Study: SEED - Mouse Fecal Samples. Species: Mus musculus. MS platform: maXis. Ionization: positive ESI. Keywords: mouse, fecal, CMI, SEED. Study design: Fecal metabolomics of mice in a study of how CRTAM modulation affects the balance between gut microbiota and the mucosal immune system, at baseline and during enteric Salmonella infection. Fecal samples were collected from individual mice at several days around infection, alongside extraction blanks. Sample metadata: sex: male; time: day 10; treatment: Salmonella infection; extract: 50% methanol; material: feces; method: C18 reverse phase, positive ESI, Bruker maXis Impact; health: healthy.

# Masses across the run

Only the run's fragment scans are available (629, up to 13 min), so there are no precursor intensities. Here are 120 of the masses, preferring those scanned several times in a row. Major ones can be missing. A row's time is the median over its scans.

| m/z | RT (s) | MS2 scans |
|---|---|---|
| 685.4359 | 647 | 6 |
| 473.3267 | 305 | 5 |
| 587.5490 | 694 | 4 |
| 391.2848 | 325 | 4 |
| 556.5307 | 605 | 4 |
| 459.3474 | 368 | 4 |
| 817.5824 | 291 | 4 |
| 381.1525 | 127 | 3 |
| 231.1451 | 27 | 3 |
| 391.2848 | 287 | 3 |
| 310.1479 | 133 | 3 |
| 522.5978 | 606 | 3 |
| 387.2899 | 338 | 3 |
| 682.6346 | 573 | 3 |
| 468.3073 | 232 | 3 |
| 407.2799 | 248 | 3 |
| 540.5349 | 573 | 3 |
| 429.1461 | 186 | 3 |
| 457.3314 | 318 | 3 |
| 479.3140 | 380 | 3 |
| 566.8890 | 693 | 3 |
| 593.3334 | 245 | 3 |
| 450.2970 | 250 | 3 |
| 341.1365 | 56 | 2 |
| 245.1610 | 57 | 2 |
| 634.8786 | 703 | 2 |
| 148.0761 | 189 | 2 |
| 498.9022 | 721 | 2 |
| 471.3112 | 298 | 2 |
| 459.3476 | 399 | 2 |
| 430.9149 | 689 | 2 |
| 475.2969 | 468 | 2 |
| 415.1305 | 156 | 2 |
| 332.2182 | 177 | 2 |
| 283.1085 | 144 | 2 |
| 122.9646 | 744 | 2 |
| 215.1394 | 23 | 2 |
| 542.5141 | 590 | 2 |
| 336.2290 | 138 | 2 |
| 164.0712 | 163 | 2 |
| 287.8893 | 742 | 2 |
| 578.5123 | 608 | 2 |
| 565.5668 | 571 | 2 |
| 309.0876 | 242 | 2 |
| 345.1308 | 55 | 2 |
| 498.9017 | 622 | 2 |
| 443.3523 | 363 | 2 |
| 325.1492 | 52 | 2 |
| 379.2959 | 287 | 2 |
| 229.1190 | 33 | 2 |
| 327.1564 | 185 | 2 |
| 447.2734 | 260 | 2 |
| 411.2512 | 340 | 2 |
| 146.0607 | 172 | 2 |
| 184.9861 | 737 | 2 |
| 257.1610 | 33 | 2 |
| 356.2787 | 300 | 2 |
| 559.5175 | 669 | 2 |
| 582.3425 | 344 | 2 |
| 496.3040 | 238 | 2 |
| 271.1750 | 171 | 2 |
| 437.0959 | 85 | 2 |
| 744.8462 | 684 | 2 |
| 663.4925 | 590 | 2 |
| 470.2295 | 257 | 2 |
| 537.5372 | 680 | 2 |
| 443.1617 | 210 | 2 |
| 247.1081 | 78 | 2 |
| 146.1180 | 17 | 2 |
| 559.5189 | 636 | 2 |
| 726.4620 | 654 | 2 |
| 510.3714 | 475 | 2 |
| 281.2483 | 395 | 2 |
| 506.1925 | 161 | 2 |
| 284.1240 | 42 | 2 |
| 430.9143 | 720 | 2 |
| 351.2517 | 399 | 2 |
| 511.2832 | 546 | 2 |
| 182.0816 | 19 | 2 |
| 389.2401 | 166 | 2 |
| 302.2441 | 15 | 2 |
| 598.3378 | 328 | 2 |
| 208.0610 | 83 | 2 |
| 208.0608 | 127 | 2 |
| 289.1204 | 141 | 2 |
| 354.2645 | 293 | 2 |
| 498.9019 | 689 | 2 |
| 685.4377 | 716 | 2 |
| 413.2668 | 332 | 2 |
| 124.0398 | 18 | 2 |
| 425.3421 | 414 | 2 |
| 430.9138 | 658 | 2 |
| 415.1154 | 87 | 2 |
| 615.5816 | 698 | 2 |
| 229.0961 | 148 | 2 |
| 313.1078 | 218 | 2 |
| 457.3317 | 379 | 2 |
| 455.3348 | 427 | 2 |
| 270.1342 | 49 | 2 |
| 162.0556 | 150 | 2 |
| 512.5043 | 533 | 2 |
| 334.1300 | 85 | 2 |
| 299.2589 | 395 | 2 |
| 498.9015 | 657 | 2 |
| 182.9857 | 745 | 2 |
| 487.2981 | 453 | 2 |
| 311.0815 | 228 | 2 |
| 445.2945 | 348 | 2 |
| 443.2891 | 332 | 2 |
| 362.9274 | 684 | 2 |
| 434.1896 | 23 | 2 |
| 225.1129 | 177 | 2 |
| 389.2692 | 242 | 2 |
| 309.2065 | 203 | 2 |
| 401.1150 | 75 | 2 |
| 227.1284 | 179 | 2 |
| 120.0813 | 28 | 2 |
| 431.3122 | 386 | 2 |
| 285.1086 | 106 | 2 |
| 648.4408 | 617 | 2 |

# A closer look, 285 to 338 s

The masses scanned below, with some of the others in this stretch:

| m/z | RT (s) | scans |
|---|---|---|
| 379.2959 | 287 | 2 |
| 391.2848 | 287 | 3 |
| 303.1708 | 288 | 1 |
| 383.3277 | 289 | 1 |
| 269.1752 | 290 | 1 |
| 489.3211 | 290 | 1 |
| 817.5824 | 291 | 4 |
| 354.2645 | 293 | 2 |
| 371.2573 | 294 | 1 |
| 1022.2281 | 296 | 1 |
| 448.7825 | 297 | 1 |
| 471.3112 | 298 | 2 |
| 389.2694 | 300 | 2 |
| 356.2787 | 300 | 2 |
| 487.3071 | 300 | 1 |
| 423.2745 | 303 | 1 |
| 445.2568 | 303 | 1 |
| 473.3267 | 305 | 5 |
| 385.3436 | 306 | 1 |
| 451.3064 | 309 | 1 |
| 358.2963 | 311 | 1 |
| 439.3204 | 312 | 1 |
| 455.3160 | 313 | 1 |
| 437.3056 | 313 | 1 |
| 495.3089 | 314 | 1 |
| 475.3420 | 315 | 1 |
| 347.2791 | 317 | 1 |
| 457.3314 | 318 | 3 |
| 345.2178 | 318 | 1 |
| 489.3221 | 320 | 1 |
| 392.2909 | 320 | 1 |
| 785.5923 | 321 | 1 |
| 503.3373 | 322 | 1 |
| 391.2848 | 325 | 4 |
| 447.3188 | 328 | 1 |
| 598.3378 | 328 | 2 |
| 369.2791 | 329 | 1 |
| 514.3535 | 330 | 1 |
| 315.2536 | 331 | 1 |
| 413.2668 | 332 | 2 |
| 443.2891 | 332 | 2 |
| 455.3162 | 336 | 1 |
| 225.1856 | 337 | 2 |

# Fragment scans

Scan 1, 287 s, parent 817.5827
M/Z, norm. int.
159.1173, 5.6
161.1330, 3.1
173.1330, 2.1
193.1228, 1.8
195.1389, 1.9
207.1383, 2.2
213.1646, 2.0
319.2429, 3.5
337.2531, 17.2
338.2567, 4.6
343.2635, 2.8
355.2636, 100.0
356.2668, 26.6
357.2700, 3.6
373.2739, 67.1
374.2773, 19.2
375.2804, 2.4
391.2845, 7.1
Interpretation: The ion is C48H81O10+. Estimated probability 1.00. Likely class: Steroids and steroid derivatives.
Peak assignments: 159.1173 C12H15+; 337.2531 C24H33O+; 355.2636 C24H35O2+; 373.2739 C24H37O3+; 391.2845 C24H39O4+

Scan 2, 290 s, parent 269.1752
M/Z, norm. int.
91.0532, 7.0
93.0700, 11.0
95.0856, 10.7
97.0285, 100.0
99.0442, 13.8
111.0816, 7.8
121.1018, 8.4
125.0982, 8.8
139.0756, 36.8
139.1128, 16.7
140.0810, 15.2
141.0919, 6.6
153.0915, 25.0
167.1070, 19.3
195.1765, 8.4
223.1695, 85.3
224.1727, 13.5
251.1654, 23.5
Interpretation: C15H25O4+; most likely C15H24O4 as [M+H]+. No structure assigned. Estimated probability 0.83.
Peak assignments: 93.0700 C7H9+; 95.0856 C7H11+; 97.0285 C5H5O2+; 99.0442 C5H7O2+; 111.0816 C7H11O+; 121.1018 C9H13+; 139.0756 C8H11O2+; 139.1128 C9H15O+; 141.0919 C8H13O2+; 153.0915 C9H13O2+; 167.1070 C10H15O2+; 223.1695 C14H23O2+ (CH2O2 lost); 251.1654 C15H23O3+ (H2O lost)

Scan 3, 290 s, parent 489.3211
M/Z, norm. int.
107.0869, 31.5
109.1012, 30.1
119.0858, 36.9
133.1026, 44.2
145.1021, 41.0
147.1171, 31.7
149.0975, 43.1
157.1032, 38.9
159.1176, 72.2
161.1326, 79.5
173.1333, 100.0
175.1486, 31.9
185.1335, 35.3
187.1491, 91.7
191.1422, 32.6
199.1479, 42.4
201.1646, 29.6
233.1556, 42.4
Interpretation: C29H45O6+; most likely C29H44O6 as [M+H]+. No structure assigned. Estimated probability 0.75.
Peak assignments: 107.0869 C8H11+; 109.1012 C8H13+; 119.0858 C9H11+; 133.1026 C10H13+; 145.1021 C11H13+; 147.1171 C11H15+; 149.0975 C10H13O+; 159.1176 C12H15+; 161.1326 C12H17+; 173.1333 C13H17+; 175.1486 C13H19+; 185.1335 C14H17+; 187.1491 C14H19+; 199.1479 C15H19+; 201.1646 C15H21+; 233.1556 C15H21O2+

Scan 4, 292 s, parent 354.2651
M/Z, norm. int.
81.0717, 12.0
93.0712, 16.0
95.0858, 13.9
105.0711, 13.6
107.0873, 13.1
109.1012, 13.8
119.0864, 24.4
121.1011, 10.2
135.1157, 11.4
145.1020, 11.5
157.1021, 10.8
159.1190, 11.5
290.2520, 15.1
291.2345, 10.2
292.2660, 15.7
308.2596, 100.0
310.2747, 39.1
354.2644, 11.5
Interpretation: The ion is C20H36NO4+. Estimated probability 0.99.
Peak assignments: 95.0858 C7H11+; 105.0711 C8H9+; 109.1012 C8H13+; 119.0864 C9H11+; 121.1011 C9H13+; 145.1020 C11H13+; 157.1021 C12H13+; 292.2660 C19H34NO+ (CH2O3 lost); 308.2596 C19H34NO2+ (CH2O2 lost); 310.2747 C19H36NO2+ (CO2 lost); 354.2644 precursor

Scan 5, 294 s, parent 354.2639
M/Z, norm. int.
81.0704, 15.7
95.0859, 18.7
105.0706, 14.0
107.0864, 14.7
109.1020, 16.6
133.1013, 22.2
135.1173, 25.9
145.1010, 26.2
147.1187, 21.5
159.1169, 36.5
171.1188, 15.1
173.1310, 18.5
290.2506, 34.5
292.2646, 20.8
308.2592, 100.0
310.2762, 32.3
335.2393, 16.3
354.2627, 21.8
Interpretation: The ion is C20H36NO4+. Estimated probability 0.99.
Peak assignments: 81.0704 C6H9+; 95.0859 C7H11+; 105.0706 C8H9+; 107.0864 C8H11+; 109.1020 C8H13+; 133.1013 C10H13+; 135.1173 C10H15+; 145.1010 C11H13+; 159.1169 C12H15+; 292.2646 C19H34NO+ (CH2O3 lost); 308.2592 C19H34NO2+ (CH2O2 lost); 310.2762 C19H36NO2+ (CO2 lost); 354.2627 precursor

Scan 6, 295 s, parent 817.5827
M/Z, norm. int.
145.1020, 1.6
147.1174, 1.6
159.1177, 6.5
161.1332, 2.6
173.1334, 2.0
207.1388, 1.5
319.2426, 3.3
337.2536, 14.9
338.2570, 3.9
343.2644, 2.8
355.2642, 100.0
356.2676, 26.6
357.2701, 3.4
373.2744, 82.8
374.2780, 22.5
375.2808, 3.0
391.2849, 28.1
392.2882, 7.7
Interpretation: The ion is C48H81O10+. Estimated probability 1.00. Likely class: Steroids and steroid derivatives.
Peak assignments: 159.1177 C12H15+; 337.2536 C24H33O+; 355.2642 C24H35O2+; 373.2744 C24H37O3+; 391.2849 C24H39O4+

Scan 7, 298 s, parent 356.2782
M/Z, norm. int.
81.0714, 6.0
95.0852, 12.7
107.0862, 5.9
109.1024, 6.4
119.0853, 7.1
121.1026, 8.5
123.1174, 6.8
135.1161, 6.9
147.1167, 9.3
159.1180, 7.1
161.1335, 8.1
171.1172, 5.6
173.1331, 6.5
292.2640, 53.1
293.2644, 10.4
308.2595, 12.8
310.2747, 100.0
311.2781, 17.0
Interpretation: C20H38NO4+; most likely C20H37NO4 as [M+H]+. No structure assigned. Estimated probability 0.92.
Peak assignments: 95.0852 C7H11+; 107.0862 C8H11+; 109.1024 C8H13+; 119.0853 C9H11+; 123.1174 C9H15+; 147.1167 C11H15+; 159.1180 C12H15+; 161.1335 C12H17+; 171.1172 C13H15+; 173.1331 C13H17+; 292.2640 C19H34NO+ (CH2O2 + H2O lost); 308.2595 C19H34NO2+ (CH4O2 lost); 310.2747 C19H36NO2+ (CH2O2 lost)
Chance of each structure for C20H37NO4 [M+H]+: NC(CCCCCCCCC=CCCCCCCCC(=O)O)C(=O)O (in silico): 0.15; 18-(carboxymethylamino)octadec-9-enoic acid, O=C(O)CCCCCCCC=CCCCCCCCCNCC(=O)O: 0.11; something else: 0.74

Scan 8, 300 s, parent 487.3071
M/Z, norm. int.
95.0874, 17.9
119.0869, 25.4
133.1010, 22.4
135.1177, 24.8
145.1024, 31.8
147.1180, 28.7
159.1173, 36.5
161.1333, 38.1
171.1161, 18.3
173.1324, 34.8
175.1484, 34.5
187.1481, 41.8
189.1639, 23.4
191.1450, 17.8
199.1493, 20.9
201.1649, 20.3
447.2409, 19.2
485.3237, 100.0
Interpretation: The ion is C29H43O6+. Estimated probability 0.97.
Peak assignments: 119.0869 C9H11+; 133.1010 C10H13+; 135.1177 C10H15+; 145.1024 C11H13+; 147.1180 C11H15+; 159.1173 C12H15+; 161.1333 C12H17+; 173.1324 C13H17+; 175.1484 C13H19+; 187.1481 C14H19+; 189.1639 C14H21+; 199.1493 C15H19+; 201.1649 C15H21+

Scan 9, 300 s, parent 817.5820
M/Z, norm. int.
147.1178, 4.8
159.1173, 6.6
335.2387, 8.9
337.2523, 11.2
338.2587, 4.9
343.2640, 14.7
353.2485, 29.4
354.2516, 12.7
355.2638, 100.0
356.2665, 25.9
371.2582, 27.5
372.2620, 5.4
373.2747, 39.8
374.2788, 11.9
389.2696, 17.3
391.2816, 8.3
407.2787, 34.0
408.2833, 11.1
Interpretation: The ion is C48H81O10+. Estimated probability 1.00. Likely class: Steroids and steroid derivatives.
Peak assignments: 147.1178 C11H15+; 159.1173 C12H15+; 335.2387 C24H31O+; 337.2523 C24H33O+; 343.2640 C23H35O2+; 353.2485 C24H33O2+; 355.2638 C24H35O2+; 371.2582 C24H35O3+; 373.2747 C24H37O3+; 389.2696 C24H37O4+; 407.2787 C24H39O5+

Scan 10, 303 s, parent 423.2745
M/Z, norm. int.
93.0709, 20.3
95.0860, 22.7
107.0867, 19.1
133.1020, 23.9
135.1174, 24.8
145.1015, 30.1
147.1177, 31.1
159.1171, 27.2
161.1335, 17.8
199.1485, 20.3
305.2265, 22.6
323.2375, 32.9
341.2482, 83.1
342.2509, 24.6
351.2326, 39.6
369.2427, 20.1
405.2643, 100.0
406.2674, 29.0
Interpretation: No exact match. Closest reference: 12-Ketolithocholic acid, CC(CCC(=O)O)C1CCC2C3CCC4CC(O)CCC4(C)C3CC(=O)C12C ([M+H]+ 391.2843), shifted by +31.9898 (+O2). Likely C24H38O6, observed as [M+H]+. The scaffold is a hypothesis.
Peak assignments: 93.0709 C7H9+; 95.0860 C7H11+; 107.0867 C8H11+; 133.1020 C10H13+; 135.1174 C10H15+; 145.1015 C11H13+; 147.1177 C11H15+; 159.1171 C12H15+; 161.1335 C12H17+; 199.1485 C15H19+; 341.2482 C23H33O2+; 351.2326 C24H31O2+; 369.2427 C24H33O3+ (3 H2O lost); 405.2643 C24H37O5+ (H2O lost)

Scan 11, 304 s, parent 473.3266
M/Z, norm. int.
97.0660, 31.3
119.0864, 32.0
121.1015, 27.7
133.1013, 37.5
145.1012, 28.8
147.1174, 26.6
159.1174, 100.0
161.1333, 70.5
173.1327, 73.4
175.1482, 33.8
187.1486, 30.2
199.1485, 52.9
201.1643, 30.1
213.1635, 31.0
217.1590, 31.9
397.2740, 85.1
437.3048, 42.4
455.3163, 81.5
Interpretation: The ion is C29H45O5+. Estimated probability 1.00.
Peak assignments: 97.0660 C6H9O+; 119.0864 C9H11+; 121.1015 C9H13+; 133.1013 C10H13+; 145.1012 C11H13+; 147.1174 C11H15+; 159.1174 C12H15+; 161.1333 C12H17+; 173.1327 C13H17+; 175.1482 C13H19+; 187.1486 C14H19+; 199.1485 C15H19+; 201.1643 C15H21+; 213.1635 C16H21+; 217.1590 C15H21O+; 397.2740 C26H37O3+ (C3H8O2 lost); 437.3048 C29H41O3+ (2 H2O lost); 455.3163 C29H43O4+ (H2O lost)

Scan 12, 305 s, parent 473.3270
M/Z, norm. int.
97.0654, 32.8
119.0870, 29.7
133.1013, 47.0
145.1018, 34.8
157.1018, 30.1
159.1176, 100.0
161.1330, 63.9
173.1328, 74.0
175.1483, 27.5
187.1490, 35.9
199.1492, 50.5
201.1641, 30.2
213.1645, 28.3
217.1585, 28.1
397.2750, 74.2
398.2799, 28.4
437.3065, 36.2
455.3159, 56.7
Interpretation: The ion is C29H45O5+. Estimated probability 1.00.
Peak assignments: 97.0654 C6H9O+; 119.0870 C9H11+; 133.1013 C10H13+; 145.1018 C11H13+; 157.1018 C12H13+; 159.1176 C12H15+; 161.1330 C12H17+; 173.1328 C13H17+; 175.1483 C13H19+; 187.1490 C14H19+; 199.1492 C15H19+; 201.1641 C15H21+; 213.1645 C16H21+; 217.1585 C15H21O+; 397.2750 C26H37O3+ (C3H8O2 lost); 437.3065 C29H41O3+ (2 H2O lost); 455.3159 C29H43O4+ (H2O lost)

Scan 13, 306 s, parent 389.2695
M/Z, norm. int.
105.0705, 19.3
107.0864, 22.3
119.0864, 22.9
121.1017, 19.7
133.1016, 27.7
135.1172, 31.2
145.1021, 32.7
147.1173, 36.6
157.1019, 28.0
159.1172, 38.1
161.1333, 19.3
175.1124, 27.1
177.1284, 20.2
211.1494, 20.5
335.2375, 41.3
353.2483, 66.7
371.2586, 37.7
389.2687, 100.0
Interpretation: The ion is C24H37O4+. Estimated probability 1.00. Likely class: Steroids and steroid derivatives.
Peak assignments: 105.0705 C8H9+; 107.0864 C8H11+; 119.0864 C9H11+; 121.1017 C9H13+; 133.1016 C10H13+; 135.1172 C10H15+; 145.1021 C11H13+; 147.1173 C11H15+; 157.1019 C12H13+; 159.1172 C12H15+; 161.1333 C12H17+; 175.1124 C12H15O+; 177.1284 C12H17O+; 211.1494 C16H19+; 335.2375 C24H31O+ (3 H2O lost); 353.2483 C24H33O2+ (2 H2O lost); 371.2586 C24H35O3+ (H2O lost); 389.2687 precursor

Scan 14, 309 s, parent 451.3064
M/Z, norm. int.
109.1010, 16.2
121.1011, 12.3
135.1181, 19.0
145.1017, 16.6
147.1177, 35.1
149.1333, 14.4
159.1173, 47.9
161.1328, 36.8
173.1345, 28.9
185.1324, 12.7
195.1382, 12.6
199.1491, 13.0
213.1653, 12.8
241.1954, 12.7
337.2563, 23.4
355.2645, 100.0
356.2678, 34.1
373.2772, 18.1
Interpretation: C26H43O6+; most likely C26H42O6 as [M+H]+. No structure assigned. Estimated probability 0.94.
Peak assignments: 109.1010 C8H13+; 121.1011 C9H13+; 135.1181 C10H15+; 145.1017 C11H13+; 147.1177 C11H15+; 149.1333 C11H17+; 159.1173 C12H15+; 161.1328 C12H17+; 185.1324 C14H17+; 195.1382 C12H19O2+; 199.1491 C15H19+; 213.1653 C16H21+; 241.1954 C18H25+; 355.2645 C24H35O2+

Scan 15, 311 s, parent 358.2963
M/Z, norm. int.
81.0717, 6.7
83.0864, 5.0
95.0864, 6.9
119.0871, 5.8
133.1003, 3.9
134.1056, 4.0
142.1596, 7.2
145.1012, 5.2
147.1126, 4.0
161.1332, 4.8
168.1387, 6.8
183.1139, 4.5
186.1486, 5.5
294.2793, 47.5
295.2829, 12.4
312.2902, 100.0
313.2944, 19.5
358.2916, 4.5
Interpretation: The ion is C20H40NO4+. Estimated probability 1.00.
Peak assignments: 83.0864 C6H11+; 95.0864 C7H11+; 142.1596 C9H20N+; 145.1012 C11H13+; 161.1332 C12H17+; 168.1387 C10H18NO+; 186.1486 C10H20NO2+; 294.2793 C19H36NO+ (CH2O2 + H2O lost); 312.2902 C19H38NO2+ (CH2O2 lost)

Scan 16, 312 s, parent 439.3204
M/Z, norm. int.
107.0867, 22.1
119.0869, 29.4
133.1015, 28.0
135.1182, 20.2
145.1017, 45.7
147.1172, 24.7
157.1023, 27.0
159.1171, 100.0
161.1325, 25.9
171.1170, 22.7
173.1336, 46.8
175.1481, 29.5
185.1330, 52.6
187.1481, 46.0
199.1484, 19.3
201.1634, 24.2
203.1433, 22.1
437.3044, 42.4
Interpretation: Tentative composition C29H43O3+. Estimated probability 0.76.
Peak assignments: 107.0867 C8H11+; 119.0869 C9H11+; 133.1015 C10H13+; 135.1182 C10H15+; 145.1017 C11H13+; 147.1172 C11H15+; 157.1023 C12H13+; 159.1171 C12H15+; 161.1325 C12H17+; 171.1170 C13H15+; 173.1336 C13H17+; 175.1481 C13H19+; 185.1330 C14H17+; 187.1481 C14H19+; 199.1484 C15H19+; 203.1433 C14H19O+

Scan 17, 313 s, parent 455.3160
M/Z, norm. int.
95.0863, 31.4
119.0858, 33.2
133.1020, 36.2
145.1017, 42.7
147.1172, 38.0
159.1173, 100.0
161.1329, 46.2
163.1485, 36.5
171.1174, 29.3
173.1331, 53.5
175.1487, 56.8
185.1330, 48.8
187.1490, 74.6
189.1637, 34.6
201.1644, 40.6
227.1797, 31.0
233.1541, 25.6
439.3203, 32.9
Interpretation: The ion is C29H43O4+. Estimated probability 0.99.
Peak assignments: 95.0863 C7H11+; 119.0858 C9H11+; 133.1020 C10H13+; 145.1017 C11H13+; 147.1172 C11H15+; 159.1173 C12H15+; 161.1329 C12H17+; 163.1485 C12H19+; 171.1174 C13H15+; 173.1331 C13H17+; 175.1487 C13H19+; 185.1330 C14H17+; 187.1490 C14H19+; 189.1637 C14H21+; 201.1644 C15H21+; 227.1797 C17H23+; 233.1541 C15H21O2+

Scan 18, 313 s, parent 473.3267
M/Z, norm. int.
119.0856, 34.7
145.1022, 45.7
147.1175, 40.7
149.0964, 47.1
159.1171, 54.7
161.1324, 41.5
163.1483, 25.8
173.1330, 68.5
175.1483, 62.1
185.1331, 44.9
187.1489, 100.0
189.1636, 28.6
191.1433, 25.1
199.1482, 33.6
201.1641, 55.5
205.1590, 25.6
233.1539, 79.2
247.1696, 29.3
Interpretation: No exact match. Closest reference: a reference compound, C=C(C)C1CCC2(C(=O)O)CCC3(C)C(CCC4C5(C)CCC(=O)C(C)(C)C5C(O)CC43C)C12 ([M+H]+ 471.3469), shifted by +1.9793 (+O -CH2). So [M+H]+ of C29H44O5. The formula is firmer than the structure.
Peak assignments: 119.0856 C9H11+; 145.1022 C11H13+; 147.1175 C11H15+; 149.0964 C10H13O+; 159.1171 C12H15+; 161.1324 C12H17+; 163.1483 C12H19+; 173.1330 C13H17+; 175.1483 C13H19+; 185.1331 C14H17+; 187.1489 C14H19+; 189.1636 C14H21+; 191.1433 C13H19O+; 199.1482 C15H19+; 201.1641 C15H21+; 205.1590 C14H21O+; 233.1539 C15H21O2+

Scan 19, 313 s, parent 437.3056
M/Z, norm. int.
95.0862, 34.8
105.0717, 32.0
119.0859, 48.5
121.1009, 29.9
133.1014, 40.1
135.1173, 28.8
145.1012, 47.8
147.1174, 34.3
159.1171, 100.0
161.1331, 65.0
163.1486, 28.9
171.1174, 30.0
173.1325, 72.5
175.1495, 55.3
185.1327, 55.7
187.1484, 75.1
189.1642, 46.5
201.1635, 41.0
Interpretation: The ion is C29H41O3+. Estimated probability 1.00.
Peak assignments: 95.0862 C7H11+; 119.0859 C9H11+; 121.1009 C9H13+; 133.1014 C10H13+; 135.1173 C10H15+; 145.1012 C11H13+; 147.1174 C11H15+; 159.1171 C12H15+; 161.1331 C12H17+; 163.1486 C12H19+; 171.1174 C13H15+; 173.1325 C13H17+; 175.1495 C13H19+; 185.1327 C14H17+; 187.1484 C14H19+; 189.1642 C14H21+; 201.1635 C15H21+

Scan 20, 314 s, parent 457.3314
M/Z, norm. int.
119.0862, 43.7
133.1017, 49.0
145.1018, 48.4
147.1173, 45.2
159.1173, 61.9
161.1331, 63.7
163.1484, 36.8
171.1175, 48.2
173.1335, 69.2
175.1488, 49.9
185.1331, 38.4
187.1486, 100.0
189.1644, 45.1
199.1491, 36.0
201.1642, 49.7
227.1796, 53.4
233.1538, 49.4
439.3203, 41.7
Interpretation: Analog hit: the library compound | CC(CCC(=O)O)C1CCC2C3C(O)C(C)C4CC(O)CCC4(C)C3CC(O)C12C | [M+H-2H2O]+ | delta +70.0419 | +C4H6O. Ion formula C29H45O4+. The formula is firmer than the structure.
Peak assignments: 119.0862 C9H11+; 133.1017 C10H13+; 145.1018 C11H13+; 147.1173 C11H15+; 159.1173 C12H15+; 161.1331 C12H17+; 171.1175 C13H15+; 173.1335 C13H17+; 175.1488 C13H19+; 185.1331 C14H17+; 187.1486 C14H19+; 189.1644 C14H21+; 199.1491 C15H19+; 201.1642 C15H21+; 227.1796 C17H23+; 439.3203 C29H43O3+ (H2O lost)

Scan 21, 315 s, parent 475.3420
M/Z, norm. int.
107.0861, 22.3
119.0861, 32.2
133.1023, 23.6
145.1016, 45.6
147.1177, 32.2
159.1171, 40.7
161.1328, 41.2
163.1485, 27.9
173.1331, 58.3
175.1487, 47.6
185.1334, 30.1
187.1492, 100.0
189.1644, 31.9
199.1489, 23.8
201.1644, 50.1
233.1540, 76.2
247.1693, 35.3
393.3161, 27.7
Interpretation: Level 3: related to the [M+H]+ ion of ilexgeninA, CC1CCC2(C(=O)O)CCC3(C)C(=CCC4C5(C)CCC(O)C(C)(C(=O)O)C5CCC43C)C2C1(C)O, with -CO (-27.9949 Da). Likely C29H46O5, observed as [M+H]+. The link is tentative.
Peak assignments: 107.0861 C8H11+; 119.0861 C9H11+; 133.1023 C10H13+; 145.1016 C11H13+; 147.1177 C11H15+; 159.1171 C12H15+; 161.1328 C12H17+; 163.1485 C12H19+; 173.1331 C13H17+; 175.1487 C13H19+; 185.1334 C14H17+; 187.1492 C14H19+; 189.1644 C14H21+; 199.1489 C15H19+; 201.1644 C15H21+; 247.1693 C16H23O2+; 393.3161 C28H41O+

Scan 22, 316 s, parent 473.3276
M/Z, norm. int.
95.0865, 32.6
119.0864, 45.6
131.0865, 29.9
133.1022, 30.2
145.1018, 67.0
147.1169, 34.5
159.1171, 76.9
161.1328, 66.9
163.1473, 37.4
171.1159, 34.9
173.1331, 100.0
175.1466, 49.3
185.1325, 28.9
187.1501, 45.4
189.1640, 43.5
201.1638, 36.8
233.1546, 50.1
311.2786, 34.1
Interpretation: Level 3: related to the [M+H]+ ion of ilexgeninA, CC1CCC2(C(=O)O)CCC3(C)C(=CCC4C5(C)CCC(O)C(C)(C(=O)O)C5CCC43C)C2C1(C)O, with -CH2O (-30.0106 Da). Formula C29H44O5, [M+H]+. Treat the relationship as a lead only.
Peak assignments: 95.0865 C7H11+; 119.0864 C9H11+; 131.0865 C10H11+; 133.1022 C10H13+; 145.1018 C11H13+; 147.1169 C11H15+; 159.1171 C12H15+; 161.1328 C12H17+; 173.1331 C13H17+; 185.1325 C14H17+; 189.1640 C14H21+; 201.1638 C15H21+

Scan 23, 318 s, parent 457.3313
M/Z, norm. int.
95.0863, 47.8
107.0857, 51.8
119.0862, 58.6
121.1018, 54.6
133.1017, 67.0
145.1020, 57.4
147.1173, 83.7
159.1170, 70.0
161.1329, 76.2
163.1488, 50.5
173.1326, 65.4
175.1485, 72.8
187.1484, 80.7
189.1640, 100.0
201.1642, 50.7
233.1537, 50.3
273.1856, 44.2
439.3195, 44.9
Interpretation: Comes out with scan 21, and the two masses fit one molecule, C29H46O5, as [M+H]+ there and [M+H-H2O]+ here. The ion is then C29H45O4+.
Peak assignments: 95.0863 C7H11+; 107.0857 C8H11+; 119.0862 C9H11+; 121.1018 C9H13+; 133.1017 C10H13+; 145.1020 C11H13+; 147.1173 C11H15+; 159.1170 C12H15+; 161.1329 C12H17+; 163.1488 C12H19+; 173.1326 C13H17+; 175.1485 C13H19+; 187.1484 C14H19+; 189.1640 C14H21+; 201.1642 C15H21+

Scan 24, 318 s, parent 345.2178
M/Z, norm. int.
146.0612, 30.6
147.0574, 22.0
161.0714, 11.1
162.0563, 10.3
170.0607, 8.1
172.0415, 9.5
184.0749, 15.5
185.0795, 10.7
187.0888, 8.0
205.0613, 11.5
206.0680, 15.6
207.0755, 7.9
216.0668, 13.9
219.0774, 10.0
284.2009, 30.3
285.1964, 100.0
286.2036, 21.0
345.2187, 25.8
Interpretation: C20H29N2O3+; most likely C20H28N2O3 as [M+H]+. No structure assigned. Estimated probability 0.84.
Peak assignments: 146.0612 C9H8NO+; 161.0714 C9H9N2O+; 162.0563 C9H8NO2+; 170.0607 C11H8NO+; 205.0613 C10H9N2O3+; 216.0668 C12H10NO3+; 219.0774 C11H11N2O3+; 284.2009 C19H26NO+ (CH3NO2 lost); 285.1964 C18H25N2O+ (C2H4O2 lost); 286.2036 C18H26N2O+•; 345.2187 precursor

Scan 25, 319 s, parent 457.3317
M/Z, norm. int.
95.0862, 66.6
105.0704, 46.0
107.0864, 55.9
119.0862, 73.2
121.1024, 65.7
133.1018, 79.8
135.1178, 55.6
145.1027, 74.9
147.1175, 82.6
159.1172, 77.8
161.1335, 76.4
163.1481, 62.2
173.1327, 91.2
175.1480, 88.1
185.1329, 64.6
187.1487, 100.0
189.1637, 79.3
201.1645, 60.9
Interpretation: Elutes with scan 21, and the two masses fit one molecule, C29H46O5, as [M+H]+ there and [M+H-H2O]+ here. The ion is then C29H45O4+.
Peak assignments: 95.0862 C7H11+; 105.0704 C8H9+; 107.0864 C8H11+; 119.0862 C9H11+; 121.1024 C9H13+; 133.1018 C10H13+; 135.1178 C10H15+; 145.1027 C11H13+; 147.1175 C11H15+; 159.1172 C12H15+; 161.1335 C12H17+; 163.1481 C12H19+; 173.1327 C13H17+; 175.1480 C13H19+; 185.1329 C14H17+; 187.1487 C14H19+; 189.1637 C14H21+; 201.1645 C15H21+

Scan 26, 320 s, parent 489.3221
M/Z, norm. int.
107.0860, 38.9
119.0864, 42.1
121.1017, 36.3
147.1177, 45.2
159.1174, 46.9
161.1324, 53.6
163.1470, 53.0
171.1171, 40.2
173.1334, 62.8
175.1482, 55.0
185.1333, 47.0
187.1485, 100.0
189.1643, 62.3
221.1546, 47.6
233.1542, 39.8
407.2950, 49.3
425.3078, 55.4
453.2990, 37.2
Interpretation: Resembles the [M+H]+ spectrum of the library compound (CC1CCC2(C(=O)O)CCC3(C)C(=CCC4C5(C)C(O)C(O)C(O)C(C)(C)C5CCC43C)C2C1(C)O, m/z 505.3524); the precursor differs by -CH4. Ion C29H45O6+, neutral C29H44O6. Treat the relationship as a lead only.
Peak assignments: 107.0860 C8H11+; 119.0864 C9H11+; 121.1017 C9H13+; 147.1177 C11H15+; 159.1174 C12H15+; 161.1324 C12H17+; 171.1171 C13H15+; 173.1334 C13H17+; 175.1482 C13H19+; 185.1333 C14H17+; 187.1485 C14H19+; 189.1643 C14H21+; 407.2950 C28H39O2+; 425.3078 C28H41O3+ (CH2O2 + H2O lost)

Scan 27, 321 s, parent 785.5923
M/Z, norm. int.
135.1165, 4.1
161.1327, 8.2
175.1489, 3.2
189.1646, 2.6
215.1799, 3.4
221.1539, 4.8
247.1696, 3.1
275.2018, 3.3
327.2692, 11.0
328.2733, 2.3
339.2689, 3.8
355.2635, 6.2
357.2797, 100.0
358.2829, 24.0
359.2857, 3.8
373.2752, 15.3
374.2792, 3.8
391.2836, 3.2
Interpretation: The ion is C48H81O8+. Estimated probability 1.00. Likely class: Steroids and steroid derivatives.
Peak assignments: 135.1165 C10H15+; 161.1327 C12H17+; 221.1539 C14H21O2+; 327.2692 C23H35O+; 355.2635 C24H35O2+; 357.2797 C24H37O2+; 373.2752 C24H37O3+

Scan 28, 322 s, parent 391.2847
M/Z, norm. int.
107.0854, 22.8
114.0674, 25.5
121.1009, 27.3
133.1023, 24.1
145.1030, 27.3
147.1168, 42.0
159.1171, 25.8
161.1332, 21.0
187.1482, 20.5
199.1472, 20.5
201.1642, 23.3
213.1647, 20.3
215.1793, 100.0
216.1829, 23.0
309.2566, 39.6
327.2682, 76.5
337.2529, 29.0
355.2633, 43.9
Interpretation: Neutral formula C24H38O4 ([M+H]+); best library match 12-Ketolithocholic acid, SMILES CC(CCC(=O)O)C1CCC2C3CCC4CC(O)CCC4(C)C3CC(=O)C12C. Class: Lipids and lipid-like molecules > Steroids and steroid derivatives.
Peak assignments: 107.0854 C8H11+; 121.1009 C9H13+; 133.1023 C10H13+; 147.1168 C11H15+; 159.1171 C12H15+; 161.1332 C12H17+; 187.1482 C14H19+; 201.1642 C15H21+; 213.1647 C16H21+; 215.1793 C16H23+; 327.2682 C23H35O+ (CH2O2 + H2O lost); 337.2529 C24H33O+ (3 H2O lost); 355.2633 C24H35O2+ (2 H2O lost)

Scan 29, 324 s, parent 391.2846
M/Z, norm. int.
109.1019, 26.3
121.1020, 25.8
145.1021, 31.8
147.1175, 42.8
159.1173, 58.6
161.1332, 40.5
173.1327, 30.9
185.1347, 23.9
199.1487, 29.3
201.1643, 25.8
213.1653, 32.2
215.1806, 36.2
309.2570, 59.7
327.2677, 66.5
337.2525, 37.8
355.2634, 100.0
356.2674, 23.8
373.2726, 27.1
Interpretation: [M+H]+ of 12-Ketolithocholic acid (C24H38O4); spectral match. CC(CCC(=O)O)C1CCC2C3CCC4CC(O)CCC4(C)C3CC(=O)C12C. Class: Lipids and lipid-like molecules > Steroids and steroid derivatives.
Peak assignments: 109.1019 C8H13+; 121.1020 C9H13+; 145.1021 C11H13+; 147.1175 C11H15+; 159.1173 C12H15+; 161.1332 C12H17+; 173.1327 C13H17+; 199.1487 C15H19+; 201.1643 C15H21+; 213.1653 C16H21+; 215.1806 C16H23+; 337.2525 C24H33O+ (3 H2O lost); 355.2634 C24H35O2+ (2 H2O lost)

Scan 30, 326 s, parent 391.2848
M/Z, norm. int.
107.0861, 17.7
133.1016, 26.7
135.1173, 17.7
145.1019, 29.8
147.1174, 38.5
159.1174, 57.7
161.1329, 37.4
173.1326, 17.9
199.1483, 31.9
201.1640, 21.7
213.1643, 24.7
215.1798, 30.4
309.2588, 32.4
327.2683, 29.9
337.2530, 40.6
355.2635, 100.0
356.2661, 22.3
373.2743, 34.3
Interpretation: C24H39O4+; most likely C24H38O4 as [M+H]+. No structure assigned. Estimated probability 0.79. Likely class: Steroids and steroid derivatives.
Peak assignments: 107.0861 C8H11+; 133.1016 C10H13+; 135.1173 C10H15+; 145.1019 C11H13+; 147.1174 C11H15+; 159.1174 C12H15+; 161.1329 C12H17+; 173.1326 C13H17+; 199.1483 C15H19+; 201.1640 C15H21+; 213.1643 C16H21+; 215.1798 C16H23+; 309.2588 C23H33+; 327.2683 C23H35O+ (CH2O2 + H2O lost); 337.2530 C24H33O+ (3 H2O lost); 355.2635 C24H35O2+ (2 H2O lost); 373.2743 C24H37O3+ (H2O lost)
Chance of each structure: CC(CCC(=O)O)C1CCC2C3CC(=O)C4CC(O)CCC4(C)C3CCC12C as [M+H]+: 0.16; 3beta,7beta-Dihydroxychol-5-en-24-oic Acid, CC(CCC(=O)O)C1CCC2C3C(O)C=C4CC(O)CCC4(C)C3CCC12C as [M+H]+: 0.06; Muricholic acid, CC(CCC(=O)O)C1CCC2C3C(O)C(O)C4CC(O)CCC4(C)C3CCC12C as [M+H-H2O]+: 0.04; 12alpha-hydroxy-3-oxo-5beta-cholan-24-oate, CC(CCC(=O)O)C1CCC2C3CCC4CC(=O)CCC4(C)C3CC(O)C12C as [M+H]+: 0.04; something else: 0.70

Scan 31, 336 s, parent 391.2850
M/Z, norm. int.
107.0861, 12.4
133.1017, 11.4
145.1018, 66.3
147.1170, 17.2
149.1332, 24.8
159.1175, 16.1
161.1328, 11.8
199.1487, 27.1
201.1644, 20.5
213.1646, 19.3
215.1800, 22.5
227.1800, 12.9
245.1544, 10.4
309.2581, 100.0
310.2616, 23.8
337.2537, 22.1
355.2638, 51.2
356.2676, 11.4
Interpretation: Neutral formula C24H38O4 ([M+H]+); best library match 12-Ketolithocholic acid, SMILES CC(CCC(=O)O)C1CCC2C3CCC4CC(O)CCC4(C)C3CC(=O)C12C. No standard was run, so an isomer is possible. Compound class: Lipids and lipid-like molecules / Steroids and steroid derivatives.
Peak assignments: 107.0861 C8H11+; 133.1017 C10H13+; 145.1018 C11H13+; 147.1170 C11H15+; 149.1332 C11H17+; 159.1175 C12H15+; 161.1328 C12H17+; 199.1487 C15H19+; 201.1644 C15H21+; 213.1646 C16H21+; 215.1800 C16H23+; 227.1800 C17H23+; 245.1544 C16H21O2+; 309.2581 C23H33+; 337.2537 C24H33O+ (3 H2O lost); 355.2638 C24H35O2+ (2 H2O lost)

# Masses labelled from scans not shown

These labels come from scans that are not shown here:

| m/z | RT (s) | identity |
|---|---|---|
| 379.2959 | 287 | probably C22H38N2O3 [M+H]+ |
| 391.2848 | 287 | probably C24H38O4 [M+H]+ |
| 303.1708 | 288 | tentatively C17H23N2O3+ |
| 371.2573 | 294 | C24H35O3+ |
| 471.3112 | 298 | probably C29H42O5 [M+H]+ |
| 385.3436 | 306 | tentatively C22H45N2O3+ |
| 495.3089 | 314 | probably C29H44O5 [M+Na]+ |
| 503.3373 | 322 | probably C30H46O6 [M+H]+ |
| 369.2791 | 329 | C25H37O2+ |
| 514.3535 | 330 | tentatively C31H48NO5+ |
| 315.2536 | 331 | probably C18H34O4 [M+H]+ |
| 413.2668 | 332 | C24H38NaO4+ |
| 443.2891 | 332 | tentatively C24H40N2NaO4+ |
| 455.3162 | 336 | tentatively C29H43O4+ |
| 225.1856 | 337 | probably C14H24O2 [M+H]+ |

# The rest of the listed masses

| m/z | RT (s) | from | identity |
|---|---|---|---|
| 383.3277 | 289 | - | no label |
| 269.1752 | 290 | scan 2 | probably C15H24O4 [M+H]+ |
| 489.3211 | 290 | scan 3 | probably C29H44O6 [M+H]+ |
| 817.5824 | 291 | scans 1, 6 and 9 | C48H81O10+ |
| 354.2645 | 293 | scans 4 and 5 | C20H36NO4+ |
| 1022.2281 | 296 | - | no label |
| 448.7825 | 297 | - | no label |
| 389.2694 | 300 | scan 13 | C24H37O4+ |
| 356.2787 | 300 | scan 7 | probably C20H37NO4 [M+H]+ |
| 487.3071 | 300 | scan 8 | C29H43O6+ |
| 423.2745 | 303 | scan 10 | probably C24H38O6 [M+H]+ |
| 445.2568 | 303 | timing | probably [M+Na]+ of the molecule that gives 423.2745 (C24H38O6) |
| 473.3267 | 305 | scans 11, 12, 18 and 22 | probably C29H44O5 [M+H]+ |
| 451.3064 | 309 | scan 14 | probably C26H42O6 [M+H]+ |
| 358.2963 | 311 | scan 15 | C20H40NO4+ |
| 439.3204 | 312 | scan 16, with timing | probably [M+H-2H2O]+ of the molecule that gives 475.3420 (C29H46O5) |
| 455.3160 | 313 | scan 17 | C29H43O4+ |
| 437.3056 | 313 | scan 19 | C29H41O3+ |
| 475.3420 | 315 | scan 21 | probably C29H46O5 [M+H]+ |
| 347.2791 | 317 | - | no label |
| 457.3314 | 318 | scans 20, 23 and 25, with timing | probably [M+H-H2O]+ of the molecule that gives 475.3420 (C29H46O5) |
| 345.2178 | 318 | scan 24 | probably C20H28N2O3 [M+H]+ |
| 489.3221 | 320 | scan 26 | probably C29H44O6 [M+H]+ |
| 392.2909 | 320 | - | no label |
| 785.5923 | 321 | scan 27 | C48H81O8+ |
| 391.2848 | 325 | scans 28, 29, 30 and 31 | putatively 12-Ketolithocholic acid, C24H38O4 [M+H]+ |
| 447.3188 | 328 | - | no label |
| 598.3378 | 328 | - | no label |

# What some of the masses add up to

- At 303 s, 2 masses probably come from one molecule, C24H38O6: 423.2745 [M+H]+ and 445.2568 [M+Na]+.
- At 315 s, 3 masses probably come from one molecule, C29H46O5: 475.3420 [M+H]+, 457.3314 [M+H-H2O]+ and 439.3204 [M+H-2H2O]+.